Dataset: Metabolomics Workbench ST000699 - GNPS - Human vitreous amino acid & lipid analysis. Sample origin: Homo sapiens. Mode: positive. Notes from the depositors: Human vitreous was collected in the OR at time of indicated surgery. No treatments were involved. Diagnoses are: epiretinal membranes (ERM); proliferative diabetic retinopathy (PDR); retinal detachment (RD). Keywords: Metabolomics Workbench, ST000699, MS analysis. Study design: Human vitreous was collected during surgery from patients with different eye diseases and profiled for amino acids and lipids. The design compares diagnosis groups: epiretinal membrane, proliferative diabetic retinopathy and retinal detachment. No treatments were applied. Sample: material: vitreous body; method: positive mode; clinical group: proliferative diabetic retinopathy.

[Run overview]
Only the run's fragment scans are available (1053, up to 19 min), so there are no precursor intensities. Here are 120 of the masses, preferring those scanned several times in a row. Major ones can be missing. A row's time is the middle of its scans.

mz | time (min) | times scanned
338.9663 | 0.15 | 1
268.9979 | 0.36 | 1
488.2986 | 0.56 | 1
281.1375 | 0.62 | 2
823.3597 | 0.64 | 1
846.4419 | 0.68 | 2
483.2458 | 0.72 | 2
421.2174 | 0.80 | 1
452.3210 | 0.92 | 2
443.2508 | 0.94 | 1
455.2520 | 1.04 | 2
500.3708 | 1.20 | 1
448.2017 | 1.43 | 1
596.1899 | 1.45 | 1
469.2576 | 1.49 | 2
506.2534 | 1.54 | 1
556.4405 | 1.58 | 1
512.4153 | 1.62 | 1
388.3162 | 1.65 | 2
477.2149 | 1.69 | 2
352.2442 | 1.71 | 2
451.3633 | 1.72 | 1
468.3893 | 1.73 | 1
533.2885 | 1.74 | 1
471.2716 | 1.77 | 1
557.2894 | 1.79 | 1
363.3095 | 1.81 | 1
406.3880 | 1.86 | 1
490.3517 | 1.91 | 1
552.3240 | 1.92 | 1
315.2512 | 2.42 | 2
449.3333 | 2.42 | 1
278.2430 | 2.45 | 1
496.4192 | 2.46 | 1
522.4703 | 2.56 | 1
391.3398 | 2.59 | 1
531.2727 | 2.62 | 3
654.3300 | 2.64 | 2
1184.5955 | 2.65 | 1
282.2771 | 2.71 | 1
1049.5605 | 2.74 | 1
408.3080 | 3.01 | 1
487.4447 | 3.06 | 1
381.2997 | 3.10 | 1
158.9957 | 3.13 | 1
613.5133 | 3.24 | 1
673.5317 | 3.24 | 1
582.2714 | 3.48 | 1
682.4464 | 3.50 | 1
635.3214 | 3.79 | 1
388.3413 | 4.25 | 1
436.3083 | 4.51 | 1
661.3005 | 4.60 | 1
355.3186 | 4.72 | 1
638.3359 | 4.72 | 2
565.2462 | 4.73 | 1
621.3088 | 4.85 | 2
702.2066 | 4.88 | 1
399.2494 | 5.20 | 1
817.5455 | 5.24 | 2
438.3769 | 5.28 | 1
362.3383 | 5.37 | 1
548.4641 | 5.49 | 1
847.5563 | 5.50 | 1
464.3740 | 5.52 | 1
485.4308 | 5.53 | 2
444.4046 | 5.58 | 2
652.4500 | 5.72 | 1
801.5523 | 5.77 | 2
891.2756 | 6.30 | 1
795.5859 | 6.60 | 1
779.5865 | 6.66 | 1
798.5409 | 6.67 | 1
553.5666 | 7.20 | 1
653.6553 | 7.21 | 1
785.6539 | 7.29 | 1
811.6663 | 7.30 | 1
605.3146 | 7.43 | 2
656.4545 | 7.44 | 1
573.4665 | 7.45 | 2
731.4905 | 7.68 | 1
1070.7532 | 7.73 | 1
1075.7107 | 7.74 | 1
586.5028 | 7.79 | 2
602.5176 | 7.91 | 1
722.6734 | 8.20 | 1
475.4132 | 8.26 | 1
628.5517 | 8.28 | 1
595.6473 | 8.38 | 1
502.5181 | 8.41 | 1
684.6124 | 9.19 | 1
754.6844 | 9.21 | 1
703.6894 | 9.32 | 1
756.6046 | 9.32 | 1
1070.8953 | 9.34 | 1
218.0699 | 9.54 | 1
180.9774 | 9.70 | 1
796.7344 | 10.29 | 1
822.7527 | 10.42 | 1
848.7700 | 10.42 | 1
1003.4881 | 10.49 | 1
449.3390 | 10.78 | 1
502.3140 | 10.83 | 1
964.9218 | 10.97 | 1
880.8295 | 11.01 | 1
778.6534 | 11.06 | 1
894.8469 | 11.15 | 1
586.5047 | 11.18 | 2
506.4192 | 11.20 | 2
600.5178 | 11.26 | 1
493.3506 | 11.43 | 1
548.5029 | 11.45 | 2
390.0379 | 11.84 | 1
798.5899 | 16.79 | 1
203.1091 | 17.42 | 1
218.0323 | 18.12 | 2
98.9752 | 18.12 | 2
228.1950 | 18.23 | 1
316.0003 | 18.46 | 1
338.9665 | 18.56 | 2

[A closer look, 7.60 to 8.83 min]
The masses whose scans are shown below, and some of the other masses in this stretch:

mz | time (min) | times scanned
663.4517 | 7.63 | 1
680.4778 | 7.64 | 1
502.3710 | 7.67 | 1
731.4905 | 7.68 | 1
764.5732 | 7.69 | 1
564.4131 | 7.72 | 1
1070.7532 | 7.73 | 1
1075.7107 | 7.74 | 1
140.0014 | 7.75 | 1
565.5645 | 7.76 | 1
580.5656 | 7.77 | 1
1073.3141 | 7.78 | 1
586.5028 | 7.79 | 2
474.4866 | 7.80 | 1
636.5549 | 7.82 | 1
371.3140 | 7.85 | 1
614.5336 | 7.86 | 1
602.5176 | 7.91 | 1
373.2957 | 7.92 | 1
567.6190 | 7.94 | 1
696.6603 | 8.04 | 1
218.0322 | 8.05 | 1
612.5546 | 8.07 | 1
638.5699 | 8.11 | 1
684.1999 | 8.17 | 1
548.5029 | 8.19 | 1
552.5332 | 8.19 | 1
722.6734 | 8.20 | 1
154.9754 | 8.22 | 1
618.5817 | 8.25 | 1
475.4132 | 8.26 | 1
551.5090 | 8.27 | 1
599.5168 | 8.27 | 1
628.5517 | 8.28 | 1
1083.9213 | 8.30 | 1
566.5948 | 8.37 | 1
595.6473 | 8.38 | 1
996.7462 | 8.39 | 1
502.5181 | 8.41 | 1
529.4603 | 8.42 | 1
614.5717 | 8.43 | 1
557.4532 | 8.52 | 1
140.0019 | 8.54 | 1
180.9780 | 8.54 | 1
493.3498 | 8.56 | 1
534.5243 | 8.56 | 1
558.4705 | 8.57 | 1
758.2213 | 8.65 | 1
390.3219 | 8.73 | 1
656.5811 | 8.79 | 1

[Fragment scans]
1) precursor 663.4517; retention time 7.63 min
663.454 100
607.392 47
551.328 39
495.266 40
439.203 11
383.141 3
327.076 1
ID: Tris(2,4-di-tert-butylphenyl)phosphate, C42H63O4P, [M+H]+, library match (level 2). SMILES C(C)(C)(C)c1cc(C(C)(C)C)ccc1OP(=O)(Oc1ccc(C(C)(C)C)cc1C(C)(C)C)Oc1ccc(C(C)(C)C)cc1C(C)(C)C.
Annotated peaks: 383.141: C22H24O4P+; 439.203: C26H32O4P+; 495.266: C30H40O4P+ (loss of C12H24); 551.328: C34H48O4P+ (loss of C8H16); 607.392: C38H56O4P+ (loss of C4H8); 663.454: C42H64O4P+ precursor

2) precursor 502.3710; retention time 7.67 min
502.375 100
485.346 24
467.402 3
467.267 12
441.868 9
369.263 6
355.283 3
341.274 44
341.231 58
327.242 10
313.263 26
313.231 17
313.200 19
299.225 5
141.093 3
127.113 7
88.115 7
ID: Precursor loses NH3 to 485.346. Low-mass fragments fit 127.113 C8H15O+. Formula: undetermined. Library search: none.

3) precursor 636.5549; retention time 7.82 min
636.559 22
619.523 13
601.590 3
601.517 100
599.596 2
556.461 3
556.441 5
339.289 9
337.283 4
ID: Tentative composition C39H74NO5+.
Annotated peaks: 339.289: C21H39O3+; 601.517: C39H69O4+ (loss of H2O + NH3); 636.559: C39H74NO5+ precursor

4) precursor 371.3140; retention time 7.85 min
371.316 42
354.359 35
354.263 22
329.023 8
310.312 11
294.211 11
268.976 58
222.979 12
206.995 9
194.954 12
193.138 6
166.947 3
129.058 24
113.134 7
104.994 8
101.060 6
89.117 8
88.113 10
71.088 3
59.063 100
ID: Low-mass fragments fit 101.060 C5H9O2+, 88.113 C5H14N+. Formula: undetermined. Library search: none.

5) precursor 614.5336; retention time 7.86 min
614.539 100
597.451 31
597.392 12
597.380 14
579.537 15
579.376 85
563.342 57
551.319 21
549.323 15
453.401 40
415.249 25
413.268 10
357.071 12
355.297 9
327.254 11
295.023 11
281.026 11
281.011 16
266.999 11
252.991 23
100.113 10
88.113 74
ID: Tentative composition C36H72NO6+.

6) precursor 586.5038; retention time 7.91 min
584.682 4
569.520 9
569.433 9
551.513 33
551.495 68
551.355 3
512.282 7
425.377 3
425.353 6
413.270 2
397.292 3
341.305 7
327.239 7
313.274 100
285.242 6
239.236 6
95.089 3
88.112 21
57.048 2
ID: Tentative composition C34H68NO6+.
Annotated peaks: 285.242: C17H33O3+; 313.274: C19H37O3+; 341.305: C21H41O3+

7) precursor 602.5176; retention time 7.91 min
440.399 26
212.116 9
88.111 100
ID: Tentative composition C35H70NO6+. What was isolated is the M+2 isotope of that ion.

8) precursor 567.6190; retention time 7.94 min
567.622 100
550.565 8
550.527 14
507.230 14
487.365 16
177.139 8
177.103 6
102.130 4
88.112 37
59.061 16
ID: Low-mass fragments fit 88.112 C5H14N+, 59.061 C2H7N2+. Formula: undetermined. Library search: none.

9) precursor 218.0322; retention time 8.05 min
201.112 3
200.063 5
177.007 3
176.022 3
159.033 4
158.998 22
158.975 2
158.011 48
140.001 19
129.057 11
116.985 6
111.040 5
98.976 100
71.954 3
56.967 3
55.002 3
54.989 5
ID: Probably not a sample metabolite as such: calcium adduct ion, CaC6H12NO5+.

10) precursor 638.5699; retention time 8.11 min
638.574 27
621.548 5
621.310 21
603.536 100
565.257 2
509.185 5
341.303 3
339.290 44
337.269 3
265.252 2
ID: [M+NH4]+ of DG 18:1_18:1, C39H72O5 (rule-based lipid annotation). Double-bond positions are not determined.
Annotated peaks: 339.290: C21H39O3+; 603.536: C39H71O4+ (loss of H2O + NH3); 621.548: C39H73O5+ (loss of NH3); 638.574: C39H76NO5+ precursor

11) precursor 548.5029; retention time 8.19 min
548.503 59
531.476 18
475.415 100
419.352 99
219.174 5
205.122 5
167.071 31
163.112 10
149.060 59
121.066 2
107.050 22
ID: Composition C35H66NO3+; not identified further.
Annotated peaks: 107.050: C7H7O+; 149.060: C9H9O2+; 163.112: C11H15O+; 167.071: C9H11O3+; 205.122: C13H17O2+; 219.174: C15H23O+; 419.352: C27H47O3+ (loss of C8H19N); 475.415: C31H55O3+ (loss of C4H11N); 531.476: C35H63O3+ (loss of NH3); 548.503: C35H66NO3+ precursor

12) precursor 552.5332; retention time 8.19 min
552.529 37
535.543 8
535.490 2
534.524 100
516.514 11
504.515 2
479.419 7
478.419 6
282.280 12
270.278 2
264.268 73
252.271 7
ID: Fragments are those of a ceramide. Mass fits Cer 18:1;O2/17:0, C35H69NO3, as [M+H]+.
Annotated peaks: 264.268: C18H34N+; 282.280: C18H36NO+; 516.514: C35H66NO+ (loss of 2 H2O); 534.524: C35H68NO2+ (loss of H2O); 552.529: C35H70NO3+ precursor

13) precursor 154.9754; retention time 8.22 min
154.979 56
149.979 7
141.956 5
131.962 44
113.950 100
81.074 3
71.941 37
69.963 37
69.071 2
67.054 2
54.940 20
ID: Likely inorganic or metal-containing ion.

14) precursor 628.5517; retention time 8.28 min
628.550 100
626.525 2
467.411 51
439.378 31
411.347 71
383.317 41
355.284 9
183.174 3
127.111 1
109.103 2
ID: Lipid: TG 34:0 (C37H70O6, [M+NH4]+).
Annotated peaks: 183.174: C12H23O+; 355.284: C21H39O4+; 383.317: C23H43O4+; 411.347: C25H47O4+; 439.378: C27H51O4+ (loss of C10H23NO2); 467.411: C29H55O4+ (loss of C8H19NO2); 628.550: C37H74NO6+ precursor

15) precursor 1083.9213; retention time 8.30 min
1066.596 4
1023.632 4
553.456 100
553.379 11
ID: Tentative composition C70H124NaO6+. This ion alone may not settle the call.

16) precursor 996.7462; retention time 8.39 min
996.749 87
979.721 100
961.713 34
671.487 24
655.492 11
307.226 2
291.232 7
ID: Tentative composition C60H102NO10+.
Annotated peaks: 291.232: C19H31O2+; 655.492: C41H67O6+; 671.487: C41H67O7+; 961.713: C60H97O9+ (loss of H2O + NH3); 979.721: C60H99O10+ (loss of NH3); 996.749: C60H102NO10+ precursor

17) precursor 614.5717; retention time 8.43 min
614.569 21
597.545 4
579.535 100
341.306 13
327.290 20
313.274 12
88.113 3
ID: Level 3: DG 34:0 | C37H72O5 | [M+NH4]+. Only the total of carbons and double bonds is known.
Annotated peaks: 313.274: C19H37O3+; 327.290: C20H39O3+; 341.306: C21H41O3+; 579.535: C37H71O4+ (loss of H2O + NH3); 597.545: C37H73O5+ (loss of NH3); 614.569: C37H76NO5+ precursor

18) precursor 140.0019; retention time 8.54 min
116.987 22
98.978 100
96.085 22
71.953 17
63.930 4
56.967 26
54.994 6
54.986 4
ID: Likely inorganic or metal-containing ion.

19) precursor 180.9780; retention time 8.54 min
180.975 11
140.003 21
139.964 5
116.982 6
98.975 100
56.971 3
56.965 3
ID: Likely inorganic or metal-containing ion.

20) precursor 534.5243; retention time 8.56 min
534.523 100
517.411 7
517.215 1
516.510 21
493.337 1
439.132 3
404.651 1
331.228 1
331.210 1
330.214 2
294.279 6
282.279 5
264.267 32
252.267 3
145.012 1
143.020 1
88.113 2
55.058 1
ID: Fragments are those of a ceramide. Mass fits Cer 18:1;O2/17:0, C35H69NO3, as [M+H-H2O]+.
Annotated peaks: 88.113: C5H14N+; 264.267: C18H34N+; 282.279: C18H36NO+; 294.279: C19H36NO+; 534.523: C35H68NO2+ precursor

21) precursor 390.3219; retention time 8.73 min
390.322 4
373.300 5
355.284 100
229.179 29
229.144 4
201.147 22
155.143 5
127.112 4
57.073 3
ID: Tentative composition C21H44NO5+.
Annotated peaks: 155.143: C10H19O+; 229.179: C13H25O3+ (loss of C8H19NO2); 355.284: C21H39O4+ (loss of H2O + NH3); 390.322: C21H44NO5+ precursor

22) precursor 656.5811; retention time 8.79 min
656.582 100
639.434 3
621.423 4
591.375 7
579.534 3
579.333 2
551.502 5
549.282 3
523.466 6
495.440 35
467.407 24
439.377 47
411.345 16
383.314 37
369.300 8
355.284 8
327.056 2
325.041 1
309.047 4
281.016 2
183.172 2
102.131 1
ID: triacylglycerol; TG 36:0; C39H74O6; [M+NH4]+.
Annotated peaks: 355.284: C21H39O4+; 369.300: C22H41O4+; 383.314: C23H43O4+; 411.345: C25H47O4+; 439.377: C27H51O4+; 467.407: C29H55O4+ (loss of C10H23NO2); 495.440: C31H59O4+ (loss of C8H19NO2); 551.502: C35H67O4+ (loss of C4H11NO2); 579.534: C37H71O4+ (loss of C2H7NO2); 656.582: C39H78NO6+ precursor

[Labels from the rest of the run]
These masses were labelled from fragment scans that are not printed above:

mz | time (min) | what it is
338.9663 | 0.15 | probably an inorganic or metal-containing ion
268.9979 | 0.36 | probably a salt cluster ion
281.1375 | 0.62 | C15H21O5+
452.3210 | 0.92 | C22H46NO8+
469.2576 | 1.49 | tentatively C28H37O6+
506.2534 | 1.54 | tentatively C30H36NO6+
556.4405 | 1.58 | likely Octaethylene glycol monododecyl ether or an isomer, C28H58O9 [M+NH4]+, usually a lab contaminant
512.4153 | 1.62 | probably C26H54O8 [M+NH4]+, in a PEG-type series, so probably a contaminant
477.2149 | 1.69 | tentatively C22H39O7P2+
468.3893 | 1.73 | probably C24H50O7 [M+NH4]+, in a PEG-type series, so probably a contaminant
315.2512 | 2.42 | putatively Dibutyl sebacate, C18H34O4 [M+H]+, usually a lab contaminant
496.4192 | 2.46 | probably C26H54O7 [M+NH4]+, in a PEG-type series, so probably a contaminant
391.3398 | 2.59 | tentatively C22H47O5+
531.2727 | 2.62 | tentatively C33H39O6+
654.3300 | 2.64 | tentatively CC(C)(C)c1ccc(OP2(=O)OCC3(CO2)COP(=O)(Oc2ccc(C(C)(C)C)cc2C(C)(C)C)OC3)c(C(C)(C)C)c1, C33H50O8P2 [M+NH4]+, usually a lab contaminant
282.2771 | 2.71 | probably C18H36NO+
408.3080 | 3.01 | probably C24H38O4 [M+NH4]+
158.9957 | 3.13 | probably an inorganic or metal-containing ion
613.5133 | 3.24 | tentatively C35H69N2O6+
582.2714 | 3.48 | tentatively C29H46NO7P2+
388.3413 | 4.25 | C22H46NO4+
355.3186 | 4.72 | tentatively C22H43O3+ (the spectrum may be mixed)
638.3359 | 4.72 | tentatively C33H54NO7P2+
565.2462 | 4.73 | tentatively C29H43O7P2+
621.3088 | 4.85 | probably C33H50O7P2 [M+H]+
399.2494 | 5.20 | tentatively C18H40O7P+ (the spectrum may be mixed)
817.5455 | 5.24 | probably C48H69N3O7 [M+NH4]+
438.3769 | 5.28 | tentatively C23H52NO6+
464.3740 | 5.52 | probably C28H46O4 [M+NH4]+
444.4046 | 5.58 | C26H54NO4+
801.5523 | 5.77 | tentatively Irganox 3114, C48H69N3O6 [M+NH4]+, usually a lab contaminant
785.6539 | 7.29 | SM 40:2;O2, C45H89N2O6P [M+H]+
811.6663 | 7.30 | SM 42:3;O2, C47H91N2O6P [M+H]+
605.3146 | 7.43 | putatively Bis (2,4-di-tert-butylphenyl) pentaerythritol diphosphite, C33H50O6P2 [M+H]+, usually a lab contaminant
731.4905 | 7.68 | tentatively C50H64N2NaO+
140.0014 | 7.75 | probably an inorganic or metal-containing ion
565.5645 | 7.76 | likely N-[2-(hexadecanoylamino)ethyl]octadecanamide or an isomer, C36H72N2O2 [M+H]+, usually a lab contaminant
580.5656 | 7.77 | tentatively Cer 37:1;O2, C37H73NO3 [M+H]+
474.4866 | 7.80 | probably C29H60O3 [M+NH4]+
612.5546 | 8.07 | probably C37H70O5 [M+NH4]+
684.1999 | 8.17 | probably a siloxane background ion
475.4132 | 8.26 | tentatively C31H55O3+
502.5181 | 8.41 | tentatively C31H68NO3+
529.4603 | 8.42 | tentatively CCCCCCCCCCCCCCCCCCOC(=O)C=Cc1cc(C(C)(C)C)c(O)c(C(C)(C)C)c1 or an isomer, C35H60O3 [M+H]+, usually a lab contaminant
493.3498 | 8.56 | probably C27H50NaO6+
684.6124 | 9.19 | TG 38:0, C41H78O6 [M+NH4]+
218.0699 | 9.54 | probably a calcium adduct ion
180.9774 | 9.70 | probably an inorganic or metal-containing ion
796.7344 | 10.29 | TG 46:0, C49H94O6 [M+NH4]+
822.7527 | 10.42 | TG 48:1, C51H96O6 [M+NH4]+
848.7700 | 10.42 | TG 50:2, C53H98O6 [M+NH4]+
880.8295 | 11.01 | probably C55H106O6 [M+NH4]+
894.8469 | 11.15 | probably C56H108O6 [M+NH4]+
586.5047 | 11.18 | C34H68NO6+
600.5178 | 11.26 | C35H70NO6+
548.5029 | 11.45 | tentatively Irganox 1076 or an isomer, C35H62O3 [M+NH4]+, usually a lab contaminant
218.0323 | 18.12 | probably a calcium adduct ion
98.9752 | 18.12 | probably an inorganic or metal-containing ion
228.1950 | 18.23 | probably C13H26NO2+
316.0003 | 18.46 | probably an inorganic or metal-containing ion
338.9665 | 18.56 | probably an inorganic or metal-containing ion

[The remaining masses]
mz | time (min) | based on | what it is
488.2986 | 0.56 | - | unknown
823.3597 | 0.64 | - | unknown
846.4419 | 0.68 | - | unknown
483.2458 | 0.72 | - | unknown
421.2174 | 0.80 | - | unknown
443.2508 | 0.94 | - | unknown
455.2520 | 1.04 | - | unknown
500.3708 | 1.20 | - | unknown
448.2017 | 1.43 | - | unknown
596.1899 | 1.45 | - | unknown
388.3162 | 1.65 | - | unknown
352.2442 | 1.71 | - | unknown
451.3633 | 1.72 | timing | probably [M+H]+ of the molecule that gives 468.3893 (C24H50O7), in a PEG-type series, so probably a contaminant
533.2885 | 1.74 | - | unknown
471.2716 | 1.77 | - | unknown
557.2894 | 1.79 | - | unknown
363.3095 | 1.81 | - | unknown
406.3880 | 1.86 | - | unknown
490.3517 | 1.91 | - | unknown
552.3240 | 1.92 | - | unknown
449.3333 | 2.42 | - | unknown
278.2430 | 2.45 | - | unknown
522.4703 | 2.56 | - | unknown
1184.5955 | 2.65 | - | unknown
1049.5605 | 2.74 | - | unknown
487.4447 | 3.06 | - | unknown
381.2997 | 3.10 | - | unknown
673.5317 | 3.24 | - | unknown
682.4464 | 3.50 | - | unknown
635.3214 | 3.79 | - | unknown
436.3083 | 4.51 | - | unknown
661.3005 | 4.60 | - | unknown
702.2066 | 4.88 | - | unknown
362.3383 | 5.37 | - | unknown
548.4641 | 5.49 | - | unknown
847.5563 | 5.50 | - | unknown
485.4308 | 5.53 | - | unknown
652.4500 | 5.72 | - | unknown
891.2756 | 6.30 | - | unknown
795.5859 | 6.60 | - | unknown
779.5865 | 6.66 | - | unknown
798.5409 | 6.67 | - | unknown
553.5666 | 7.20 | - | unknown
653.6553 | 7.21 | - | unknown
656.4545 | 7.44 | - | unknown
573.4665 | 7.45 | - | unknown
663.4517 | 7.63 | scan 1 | putatively Tris(2,4-di-tert-butylphenyl)phosphate, C42H63O4P [M+H]+, usually a lab contaminant
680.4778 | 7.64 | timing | probably [M+NH4]+ of the molecule that gives 663.4517 (putatively Tris(2,4-di-tert-butylphenyl)phosphate), usually a lab contaminant
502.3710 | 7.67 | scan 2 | unknown
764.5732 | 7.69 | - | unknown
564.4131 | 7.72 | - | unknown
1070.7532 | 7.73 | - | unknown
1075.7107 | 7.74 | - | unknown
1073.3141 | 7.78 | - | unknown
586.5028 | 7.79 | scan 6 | tentatively C34H68NO6+
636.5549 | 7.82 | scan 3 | tentatively C39H74NO5+
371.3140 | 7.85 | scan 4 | unknown
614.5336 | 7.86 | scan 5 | tentatively C36H72NO6+
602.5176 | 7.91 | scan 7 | perhaps an isotope peak of C35H70NO6+
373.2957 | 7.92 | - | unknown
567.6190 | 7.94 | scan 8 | unknown
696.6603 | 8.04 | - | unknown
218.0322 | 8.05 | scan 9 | probably a calcium adduct ion
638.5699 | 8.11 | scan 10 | DG 18:1_18:1, C39H72O5 [M+NH4]+
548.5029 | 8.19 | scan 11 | C35H66NO3+
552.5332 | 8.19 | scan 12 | Cer 18:1;O2/17:0, C35H69NO3 [M+H]+
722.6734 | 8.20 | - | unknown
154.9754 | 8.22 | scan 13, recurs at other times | probably an inorganic or metal-containing ion (perhaps background, or a peak's tail)
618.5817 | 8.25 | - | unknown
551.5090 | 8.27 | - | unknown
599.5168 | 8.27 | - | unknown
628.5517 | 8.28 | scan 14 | TG 34:0, C37H70O6 [M+NH4]+
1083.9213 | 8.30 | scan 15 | tentatively C70H124NaO6+
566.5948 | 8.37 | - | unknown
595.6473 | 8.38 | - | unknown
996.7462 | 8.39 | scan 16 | tentatively C60H102NO10+
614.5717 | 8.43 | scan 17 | DG 34:0, C37H72O5 [M+NH4]+
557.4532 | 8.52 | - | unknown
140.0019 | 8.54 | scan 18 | probably an inorganic or metal-containing ion
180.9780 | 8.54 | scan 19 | probably an inorganic or metal-containing ion
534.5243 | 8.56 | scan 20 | Cer 18:1;O2/17:0, C35H69NO3 [M+H-H2O]+
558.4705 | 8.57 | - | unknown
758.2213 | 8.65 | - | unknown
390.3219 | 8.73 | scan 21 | tentatively C21H44NO5+
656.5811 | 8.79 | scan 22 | TG 36:0, C39H74O6 [M+NH4]+
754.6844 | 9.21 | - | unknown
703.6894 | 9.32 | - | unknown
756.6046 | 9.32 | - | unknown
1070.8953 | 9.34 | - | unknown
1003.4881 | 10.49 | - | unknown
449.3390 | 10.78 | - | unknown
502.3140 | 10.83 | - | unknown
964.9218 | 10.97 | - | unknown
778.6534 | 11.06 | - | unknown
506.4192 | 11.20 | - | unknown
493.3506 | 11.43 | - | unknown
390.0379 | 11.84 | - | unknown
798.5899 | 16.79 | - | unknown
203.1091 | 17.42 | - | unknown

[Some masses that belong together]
- At 1.73 min, 2 masses probably come from one molecule, C24H50O7, in a PEG-type series, so probably a contaminant: 468.3893 [M+NH4]+ and 451.3633 [M+H]+.
- At 7.63 min, 2 masses probably come from one molecule, putatively Tris(2,4-di-tert-butylphenyl)phosphate (C42H63O4P), usually a lab contaminant: 663.4517 [M+H]+ and 680.4778 [M+NH4]+.